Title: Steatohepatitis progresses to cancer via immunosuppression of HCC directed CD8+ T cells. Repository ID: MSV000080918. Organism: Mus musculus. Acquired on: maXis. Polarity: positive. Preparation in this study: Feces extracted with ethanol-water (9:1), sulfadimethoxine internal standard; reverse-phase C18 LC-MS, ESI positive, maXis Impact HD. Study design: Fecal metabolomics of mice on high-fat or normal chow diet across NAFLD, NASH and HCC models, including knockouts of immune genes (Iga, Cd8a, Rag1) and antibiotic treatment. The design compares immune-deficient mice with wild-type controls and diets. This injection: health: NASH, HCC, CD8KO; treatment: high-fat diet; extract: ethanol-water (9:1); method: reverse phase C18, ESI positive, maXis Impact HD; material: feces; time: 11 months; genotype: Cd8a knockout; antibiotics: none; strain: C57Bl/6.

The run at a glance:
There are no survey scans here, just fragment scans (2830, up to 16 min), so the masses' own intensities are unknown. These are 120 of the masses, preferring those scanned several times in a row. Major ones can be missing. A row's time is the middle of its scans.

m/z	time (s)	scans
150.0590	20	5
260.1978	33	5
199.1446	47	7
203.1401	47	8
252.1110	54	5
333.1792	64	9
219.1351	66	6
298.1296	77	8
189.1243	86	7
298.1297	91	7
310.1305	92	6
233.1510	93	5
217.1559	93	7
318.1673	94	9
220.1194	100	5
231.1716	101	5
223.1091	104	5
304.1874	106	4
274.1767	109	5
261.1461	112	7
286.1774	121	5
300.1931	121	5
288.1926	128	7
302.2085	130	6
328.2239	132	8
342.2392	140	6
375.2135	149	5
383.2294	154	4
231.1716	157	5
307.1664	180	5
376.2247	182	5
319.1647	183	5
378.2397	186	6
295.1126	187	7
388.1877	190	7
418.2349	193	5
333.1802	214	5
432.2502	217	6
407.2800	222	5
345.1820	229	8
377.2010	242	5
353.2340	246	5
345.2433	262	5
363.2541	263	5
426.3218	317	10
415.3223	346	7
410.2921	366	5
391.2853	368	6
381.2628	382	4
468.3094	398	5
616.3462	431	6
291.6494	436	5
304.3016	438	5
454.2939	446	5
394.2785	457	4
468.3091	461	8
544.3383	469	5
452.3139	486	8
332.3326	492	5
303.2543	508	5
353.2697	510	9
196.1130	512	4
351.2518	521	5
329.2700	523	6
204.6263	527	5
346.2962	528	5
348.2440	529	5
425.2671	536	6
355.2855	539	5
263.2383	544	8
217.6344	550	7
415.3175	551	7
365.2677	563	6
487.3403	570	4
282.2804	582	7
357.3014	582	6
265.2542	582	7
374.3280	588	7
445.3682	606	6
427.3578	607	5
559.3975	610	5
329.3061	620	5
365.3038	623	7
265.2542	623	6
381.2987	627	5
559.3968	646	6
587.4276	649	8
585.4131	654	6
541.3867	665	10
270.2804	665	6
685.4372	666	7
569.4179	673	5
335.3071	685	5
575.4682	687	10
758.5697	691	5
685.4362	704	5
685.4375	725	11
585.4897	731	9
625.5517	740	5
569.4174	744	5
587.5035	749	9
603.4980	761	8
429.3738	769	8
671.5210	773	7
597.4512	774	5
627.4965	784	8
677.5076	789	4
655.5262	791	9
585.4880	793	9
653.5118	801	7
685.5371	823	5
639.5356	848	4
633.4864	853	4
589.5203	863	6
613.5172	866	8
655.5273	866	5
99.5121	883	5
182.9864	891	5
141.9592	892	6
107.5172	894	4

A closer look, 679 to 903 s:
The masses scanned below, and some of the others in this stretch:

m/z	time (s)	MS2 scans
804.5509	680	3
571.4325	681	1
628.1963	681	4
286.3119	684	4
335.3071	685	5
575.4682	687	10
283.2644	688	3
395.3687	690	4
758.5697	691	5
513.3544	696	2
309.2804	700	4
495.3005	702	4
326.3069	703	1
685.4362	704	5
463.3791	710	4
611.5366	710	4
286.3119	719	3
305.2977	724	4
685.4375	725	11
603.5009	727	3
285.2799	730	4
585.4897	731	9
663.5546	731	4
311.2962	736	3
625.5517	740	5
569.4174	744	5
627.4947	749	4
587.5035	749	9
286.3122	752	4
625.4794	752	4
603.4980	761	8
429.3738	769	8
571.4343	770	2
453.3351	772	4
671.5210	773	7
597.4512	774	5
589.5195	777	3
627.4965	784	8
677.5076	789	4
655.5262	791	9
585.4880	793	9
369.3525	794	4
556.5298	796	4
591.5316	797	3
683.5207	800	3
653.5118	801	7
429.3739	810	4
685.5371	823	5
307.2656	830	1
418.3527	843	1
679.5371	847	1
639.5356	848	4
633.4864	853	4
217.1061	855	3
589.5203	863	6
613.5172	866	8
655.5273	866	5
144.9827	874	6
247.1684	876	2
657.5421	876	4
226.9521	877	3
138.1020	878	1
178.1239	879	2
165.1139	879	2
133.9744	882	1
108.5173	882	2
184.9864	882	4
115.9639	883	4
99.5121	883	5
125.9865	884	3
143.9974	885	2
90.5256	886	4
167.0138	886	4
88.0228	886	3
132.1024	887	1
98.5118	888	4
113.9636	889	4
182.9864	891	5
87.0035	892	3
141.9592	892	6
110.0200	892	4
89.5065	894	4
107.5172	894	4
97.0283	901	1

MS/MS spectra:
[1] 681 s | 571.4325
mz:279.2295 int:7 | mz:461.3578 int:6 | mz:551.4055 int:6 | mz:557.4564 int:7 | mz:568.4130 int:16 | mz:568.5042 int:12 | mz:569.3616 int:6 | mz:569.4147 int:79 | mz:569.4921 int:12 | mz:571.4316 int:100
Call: Tentative formulas, best first: C31H59N2O7+ 0.09. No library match.

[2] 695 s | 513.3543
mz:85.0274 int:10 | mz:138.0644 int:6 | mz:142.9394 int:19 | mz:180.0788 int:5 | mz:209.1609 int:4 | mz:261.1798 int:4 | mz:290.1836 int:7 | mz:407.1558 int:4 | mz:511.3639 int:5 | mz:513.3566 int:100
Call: Formula: undetermined. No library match.

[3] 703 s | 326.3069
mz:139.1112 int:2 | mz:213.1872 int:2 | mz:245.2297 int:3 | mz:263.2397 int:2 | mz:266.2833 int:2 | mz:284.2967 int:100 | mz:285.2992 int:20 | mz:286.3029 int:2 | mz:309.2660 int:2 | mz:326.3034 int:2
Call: Composition C20H40NO2+; not identified further. (p = 0.99).
Peaks: 284.2967 C18H38NO+ loss of C2H2O; 326.3034 C20H40NO2+ precursor

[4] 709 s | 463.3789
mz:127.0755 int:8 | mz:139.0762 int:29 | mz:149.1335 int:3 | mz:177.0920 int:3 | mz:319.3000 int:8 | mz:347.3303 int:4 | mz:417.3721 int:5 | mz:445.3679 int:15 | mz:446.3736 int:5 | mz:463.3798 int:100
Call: Composition C29H51O4+; not identified further. (p = 0.99).
Peaks: 127.0755 C7H11O2+; 139.0762 C8H11O2+; 149.1335 C11H17+; 177.0920 C11H13O2+; 319.3000 C22H39O+; 347.3303 C24H43O+; 417.3721 C28H49O2+ loss of CH2O2; 445.3679 C29H49O3+ loss of H2O; 463.3798 C29H51O4+ precursor

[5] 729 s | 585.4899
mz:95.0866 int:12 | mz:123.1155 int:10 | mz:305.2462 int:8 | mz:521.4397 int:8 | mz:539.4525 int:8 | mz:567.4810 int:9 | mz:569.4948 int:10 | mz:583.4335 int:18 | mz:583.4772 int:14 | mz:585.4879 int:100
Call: Tentative composition C38H65O4+. A better scan would help confirm this.

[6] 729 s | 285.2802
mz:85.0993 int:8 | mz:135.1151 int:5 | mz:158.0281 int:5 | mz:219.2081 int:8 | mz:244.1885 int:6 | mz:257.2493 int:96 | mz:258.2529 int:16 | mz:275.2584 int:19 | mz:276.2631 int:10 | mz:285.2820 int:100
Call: [M+H]+ of C18H36O2: ethyl hexadecanoate, CCCCCCCCCCCCCCCC(=O)OCC, or an isomer much like it. A better scan would help confirm this. (p = 0.93).
Peaks: 257.2493 C16H33O2+ loss of C2H4; 285.2820 C18H37O2+ precursor
Structure candidates for C18H36O2 [M+H]+, most likely first: ethyl hexadecanoate, CCCCCCCCCCCCCCCC(=O)OCC, p=0.35; stearic acid, CCCCCCCCCCCCCCCCCC(=O)O, p=0.04; none of these, p=0.61

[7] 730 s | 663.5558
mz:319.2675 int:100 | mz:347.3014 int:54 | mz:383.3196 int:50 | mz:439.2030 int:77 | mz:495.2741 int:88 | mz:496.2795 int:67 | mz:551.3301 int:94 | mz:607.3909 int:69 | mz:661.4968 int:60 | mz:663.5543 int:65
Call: Tentative composition C41H75O6+. Some main peaks are unassigned, so the spectrum may be mixed.

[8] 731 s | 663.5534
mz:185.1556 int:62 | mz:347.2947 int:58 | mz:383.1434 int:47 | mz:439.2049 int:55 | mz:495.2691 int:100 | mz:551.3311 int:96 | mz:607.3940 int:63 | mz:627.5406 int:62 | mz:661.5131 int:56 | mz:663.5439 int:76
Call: Formula: undetermined. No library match.

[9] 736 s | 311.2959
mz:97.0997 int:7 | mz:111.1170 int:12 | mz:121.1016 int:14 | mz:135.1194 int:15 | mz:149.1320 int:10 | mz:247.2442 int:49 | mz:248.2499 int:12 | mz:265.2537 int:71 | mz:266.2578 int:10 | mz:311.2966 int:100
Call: Composition C20H39O2+; not identified further. (p = 1.00).
Peaks: 111.1170 C8H15+; 121.1016 C9H13+; 149.1320 C11H17+; 247.2442 C18H31+; 265.2537 C18H33O+ loss of C2H6O; 311.2966 C20H39O2+ precursor

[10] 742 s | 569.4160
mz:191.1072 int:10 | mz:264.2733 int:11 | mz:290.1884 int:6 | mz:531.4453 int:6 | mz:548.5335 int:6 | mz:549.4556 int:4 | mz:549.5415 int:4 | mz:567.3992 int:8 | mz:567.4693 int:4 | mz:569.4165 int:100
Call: Formula: undetermined. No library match.

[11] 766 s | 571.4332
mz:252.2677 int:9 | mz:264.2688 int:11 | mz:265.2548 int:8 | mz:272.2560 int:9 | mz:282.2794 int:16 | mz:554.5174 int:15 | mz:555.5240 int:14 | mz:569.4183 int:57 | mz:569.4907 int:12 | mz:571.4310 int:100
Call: Formula: undetermined. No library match.

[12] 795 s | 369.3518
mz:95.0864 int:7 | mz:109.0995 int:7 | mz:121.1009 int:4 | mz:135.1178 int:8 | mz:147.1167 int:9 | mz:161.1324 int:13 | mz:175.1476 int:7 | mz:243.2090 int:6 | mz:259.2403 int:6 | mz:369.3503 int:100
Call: Composition C27H45+; not identified further. (p = 1.00).
Peaks: 95.0864 C7H11+; 121.1009 C9H13+; 135.1178 C10H15+; 147.1167 C11H15+; 161.1324 C12H17+; 175.1476 C13H19+; 369.3503 C27H45+ precursor

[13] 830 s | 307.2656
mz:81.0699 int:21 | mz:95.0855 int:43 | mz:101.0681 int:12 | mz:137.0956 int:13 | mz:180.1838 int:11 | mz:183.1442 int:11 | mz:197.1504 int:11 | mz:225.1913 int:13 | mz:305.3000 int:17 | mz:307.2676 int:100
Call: By mass alone: 95.0855 C7H11+, 81.0699 C6H9+. Formula: undetermined. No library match.

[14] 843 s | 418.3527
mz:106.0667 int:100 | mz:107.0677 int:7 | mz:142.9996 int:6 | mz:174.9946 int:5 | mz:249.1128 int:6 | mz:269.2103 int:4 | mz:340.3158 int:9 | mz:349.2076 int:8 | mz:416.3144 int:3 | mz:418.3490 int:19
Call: By mass alone: 106.0667 C7H8N+. Tentative formulas, best first: C23H48NO5+ 0.22. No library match.

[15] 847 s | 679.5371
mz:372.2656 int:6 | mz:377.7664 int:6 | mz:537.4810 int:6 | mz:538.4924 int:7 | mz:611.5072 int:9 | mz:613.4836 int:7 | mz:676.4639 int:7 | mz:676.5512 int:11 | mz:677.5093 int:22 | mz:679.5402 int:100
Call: Formula: undetermined. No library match.

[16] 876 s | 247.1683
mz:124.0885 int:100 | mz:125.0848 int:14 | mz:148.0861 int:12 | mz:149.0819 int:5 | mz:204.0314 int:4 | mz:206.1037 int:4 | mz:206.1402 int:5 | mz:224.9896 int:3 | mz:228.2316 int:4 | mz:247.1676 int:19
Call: Tentative composition C12H19N6+. A better scan would help confirm this. (p = 0.85).
Peaks: 124.0885 C6H10N3+; 149.0819 C7H9N4+ loss of C5H10N2; 206.1402 C10H16N5+ loss of C2H3N; 247.1676 C12H19N6+ precursor

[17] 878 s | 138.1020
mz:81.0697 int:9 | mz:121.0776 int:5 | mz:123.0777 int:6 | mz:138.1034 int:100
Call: C7H12N3+; most likely C7H11N3 as [M+H]+. No structure assigned. (p = 0.89).
Peaks: 81.0697 C6H9+ loss of CH3N3; 121.0776 C7H9N2+ loss of NH3; 138.1034 C7H12N3+ precursor
Structure candidates for C7H11N3 [M+H]+, most likely first: 3-methyl-4-propan-2-ylidene-1H-pyrazol-5-imine, CC1=NNC(=N)C1=C(C)C, p=0.40; 2,4,6-triaminotoluene, Cc1c(N)cc(N)cc1N, p=0.16; 4-N,6-dimethylpyridine-3,4-diamine, CNc1cc(C)ncc1N, p=0.05; none of these, p=0.39

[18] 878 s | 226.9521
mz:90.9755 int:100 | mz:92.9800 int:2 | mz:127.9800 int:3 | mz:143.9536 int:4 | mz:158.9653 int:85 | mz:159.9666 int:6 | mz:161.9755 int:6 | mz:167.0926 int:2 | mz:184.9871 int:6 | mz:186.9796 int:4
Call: Reads as salt cluster ion. (p = 0.80)

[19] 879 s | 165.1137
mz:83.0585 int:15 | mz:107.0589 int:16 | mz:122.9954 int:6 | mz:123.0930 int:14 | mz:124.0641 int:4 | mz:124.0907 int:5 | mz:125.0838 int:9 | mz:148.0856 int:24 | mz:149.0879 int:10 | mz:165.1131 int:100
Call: Tentative composition C8H13N4+. A better scan would help confirm this.

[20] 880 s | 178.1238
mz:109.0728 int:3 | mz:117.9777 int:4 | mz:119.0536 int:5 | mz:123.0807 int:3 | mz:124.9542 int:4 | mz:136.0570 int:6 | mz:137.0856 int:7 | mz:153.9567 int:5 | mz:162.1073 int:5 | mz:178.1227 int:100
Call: Composition C11H16NO+; not identified further. A better scan would help confirm this.

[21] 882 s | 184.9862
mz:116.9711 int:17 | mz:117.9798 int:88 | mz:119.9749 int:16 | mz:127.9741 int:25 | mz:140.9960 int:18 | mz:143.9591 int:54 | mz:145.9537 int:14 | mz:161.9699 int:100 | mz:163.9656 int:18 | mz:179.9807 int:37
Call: Reads as inorganic or metal-containing ion. (p = 0.80)

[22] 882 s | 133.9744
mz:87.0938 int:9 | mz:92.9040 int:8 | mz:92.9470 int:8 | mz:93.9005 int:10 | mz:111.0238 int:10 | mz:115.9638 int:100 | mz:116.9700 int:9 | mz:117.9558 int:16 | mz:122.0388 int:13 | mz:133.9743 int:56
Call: Reads as inorganic or metal-containing ion. (p = 0.80)

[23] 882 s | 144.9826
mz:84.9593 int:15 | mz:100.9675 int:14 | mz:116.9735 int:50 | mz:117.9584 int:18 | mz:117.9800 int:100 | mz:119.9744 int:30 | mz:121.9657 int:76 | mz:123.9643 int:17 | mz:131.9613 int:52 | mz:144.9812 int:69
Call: Reads as inorganic or metal-containing ion. (p = 0.80)

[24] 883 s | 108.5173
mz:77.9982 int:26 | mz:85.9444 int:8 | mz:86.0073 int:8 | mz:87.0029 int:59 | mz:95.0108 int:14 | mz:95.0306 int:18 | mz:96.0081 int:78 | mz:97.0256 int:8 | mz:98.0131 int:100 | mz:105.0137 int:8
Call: Formula: undetermined. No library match.

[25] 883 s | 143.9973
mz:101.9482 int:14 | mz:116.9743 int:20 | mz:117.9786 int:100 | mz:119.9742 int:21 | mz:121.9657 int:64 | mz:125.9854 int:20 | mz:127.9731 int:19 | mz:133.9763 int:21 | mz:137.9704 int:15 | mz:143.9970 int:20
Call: Reads as inorganic or metal-containing ion. (p = 0.80)

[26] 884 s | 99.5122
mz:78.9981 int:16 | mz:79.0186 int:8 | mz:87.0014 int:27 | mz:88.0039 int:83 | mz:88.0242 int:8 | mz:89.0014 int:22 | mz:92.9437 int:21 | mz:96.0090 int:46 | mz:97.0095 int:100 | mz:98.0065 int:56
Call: Formula: undetermined. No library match.

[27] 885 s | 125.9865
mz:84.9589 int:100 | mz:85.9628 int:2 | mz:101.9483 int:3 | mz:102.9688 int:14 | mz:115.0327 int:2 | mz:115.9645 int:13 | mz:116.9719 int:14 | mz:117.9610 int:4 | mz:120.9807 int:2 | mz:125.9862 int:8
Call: Reads as inorganic or metal-containing ion. (p = 0.80)

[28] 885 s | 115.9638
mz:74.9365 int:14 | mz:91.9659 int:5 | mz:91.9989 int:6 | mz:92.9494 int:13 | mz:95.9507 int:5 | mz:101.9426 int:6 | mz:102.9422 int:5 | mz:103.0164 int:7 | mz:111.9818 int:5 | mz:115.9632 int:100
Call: Reads as inorganic or metal-containing ion. A better scan would help confirm this. (p = 0.65)

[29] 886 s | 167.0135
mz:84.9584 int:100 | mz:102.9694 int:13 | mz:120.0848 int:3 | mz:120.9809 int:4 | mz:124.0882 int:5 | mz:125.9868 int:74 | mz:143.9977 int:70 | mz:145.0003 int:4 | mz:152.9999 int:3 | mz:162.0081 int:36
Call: Reads as inorganic or metal-containing ion. (p = 0.80)

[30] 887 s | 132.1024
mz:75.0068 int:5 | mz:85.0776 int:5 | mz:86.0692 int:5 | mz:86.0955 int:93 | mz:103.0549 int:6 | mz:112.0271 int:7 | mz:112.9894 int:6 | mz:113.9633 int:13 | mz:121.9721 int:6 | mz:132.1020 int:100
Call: C6H14NO2+; most likely C6H13NO2 as [M+H]+. No structure assigned. A better scan would help confirm this. (p = 0.78).
Peaks: 86.0955 C5H12N+ loss of CH2O2; 132.1020 C6H14NO2+ precursor
Structure candidates for C6H13NO2 [M+H]+, most likely first: Leucine, CC(C)CC(N)C(=O)O, p=0.08; Isoleucine, CCC(C)C(N)C(=O)O, p=0.03; none of these, p=0.89

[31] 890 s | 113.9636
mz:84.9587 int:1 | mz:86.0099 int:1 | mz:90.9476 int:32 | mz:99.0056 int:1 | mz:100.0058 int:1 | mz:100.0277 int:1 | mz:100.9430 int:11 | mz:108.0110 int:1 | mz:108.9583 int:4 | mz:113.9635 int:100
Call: Reads as inorganic or metal-containing ion. (p = 0.80)

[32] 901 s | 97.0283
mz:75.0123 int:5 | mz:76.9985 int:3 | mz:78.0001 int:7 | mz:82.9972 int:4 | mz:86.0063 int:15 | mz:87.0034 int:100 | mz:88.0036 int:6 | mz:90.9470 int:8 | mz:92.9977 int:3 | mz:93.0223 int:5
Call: Tentative composition C5H5O2+. A better scan would help confirm this. Some main peaks are unassigned, so the spectrum may be mixed.

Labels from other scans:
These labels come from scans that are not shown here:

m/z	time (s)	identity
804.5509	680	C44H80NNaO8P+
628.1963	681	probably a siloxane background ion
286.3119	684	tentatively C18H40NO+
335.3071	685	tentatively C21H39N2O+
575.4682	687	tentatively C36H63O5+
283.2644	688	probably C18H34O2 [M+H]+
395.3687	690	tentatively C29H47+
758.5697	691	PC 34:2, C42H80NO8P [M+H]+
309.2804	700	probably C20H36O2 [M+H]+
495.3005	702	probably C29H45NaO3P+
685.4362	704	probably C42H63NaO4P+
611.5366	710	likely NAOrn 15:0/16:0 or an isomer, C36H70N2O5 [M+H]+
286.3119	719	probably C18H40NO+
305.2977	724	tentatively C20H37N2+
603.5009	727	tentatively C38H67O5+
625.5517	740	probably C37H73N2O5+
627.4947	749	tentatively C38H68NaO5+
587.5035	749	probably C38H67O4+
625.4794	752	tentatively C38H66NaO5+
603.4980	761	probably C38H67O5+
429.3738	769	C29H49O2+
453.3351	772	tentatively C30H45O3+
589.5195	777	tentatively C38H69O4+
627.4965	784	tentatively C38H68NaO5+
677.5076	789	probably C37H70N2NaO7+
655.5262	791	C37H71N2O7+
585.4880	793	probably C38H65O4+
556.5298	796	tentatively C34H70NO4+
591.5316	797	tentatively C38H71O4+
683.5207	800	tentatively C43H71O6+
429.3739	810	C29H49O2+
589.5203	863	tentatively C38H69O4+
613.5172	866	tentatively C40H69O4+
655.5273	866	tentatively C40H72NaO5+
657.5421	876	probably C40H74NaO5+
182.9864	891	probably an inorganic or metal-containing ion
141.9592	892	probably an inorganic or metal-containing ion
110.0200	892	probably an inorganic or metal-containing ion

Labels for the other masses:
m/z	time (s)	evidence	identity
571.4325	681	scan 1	no label
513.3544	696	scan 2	no label
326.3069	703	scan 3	C20H40NO2+
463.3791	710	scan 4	C29H51O4+
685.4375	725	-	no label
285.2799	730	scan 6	likely ethyl hexadecanoate or an isomer, C18H36O2 [M+H]+
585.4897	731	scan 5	tentatively C38H65O4+
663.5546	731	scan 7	tentatively C41H75O6+ (the spectrum may be mixed)
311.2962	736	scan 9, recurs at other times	C20H39O2+ (perhaps background, or a peak's tail)
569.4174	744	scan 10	no label
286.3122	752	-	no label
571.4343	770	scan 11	no label
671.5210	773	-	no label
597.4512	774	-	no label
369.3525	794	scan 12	C27H45+
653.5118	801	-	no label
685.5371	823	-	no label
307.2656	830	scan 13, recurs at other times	no label (perhaps background, or a peak's tail)
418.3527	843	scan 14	no label
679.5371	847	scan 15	no label
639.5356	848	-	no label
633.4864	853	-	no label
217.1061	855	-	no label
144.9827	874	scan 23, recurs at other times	probably an inorganic or metal-containing ion (perhaps background, or a peak's tail)
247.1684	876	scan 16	tentatively C12H19N6+
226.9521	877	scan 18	probably a salt cluster ion
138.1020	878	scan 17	probably C7H11N3 [M+H]+
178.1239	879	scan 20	probably C11H16NO+
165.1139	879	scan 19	tentatively C8H13N4+
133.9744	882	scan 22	probably an inorganic or metal-containing ion
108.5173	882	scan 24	no label
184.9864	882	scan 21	probably an inorganic or metal-containing ion
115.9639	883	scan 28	probably an inorganic or metal-containing ion
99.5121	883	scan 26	no label
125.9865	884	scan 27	probably an inorganic or metal-containing ion
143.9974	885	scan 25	probably an inorganic or metal-containing ion
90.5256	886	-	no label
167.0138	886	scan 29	probably an inorganic or metal-containing ion
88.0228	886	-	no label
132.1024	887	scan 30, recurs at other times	probably C6H13NO2 [M+H]+ (perhaps background, or a peak's tail)
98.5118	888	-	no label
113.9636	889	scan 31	probably an inorganic or metal-containing ion
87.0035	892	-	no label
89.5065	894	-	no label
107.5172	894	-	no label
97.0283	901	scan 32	tentatively C5H5O2+ (the spectrum may be mixed)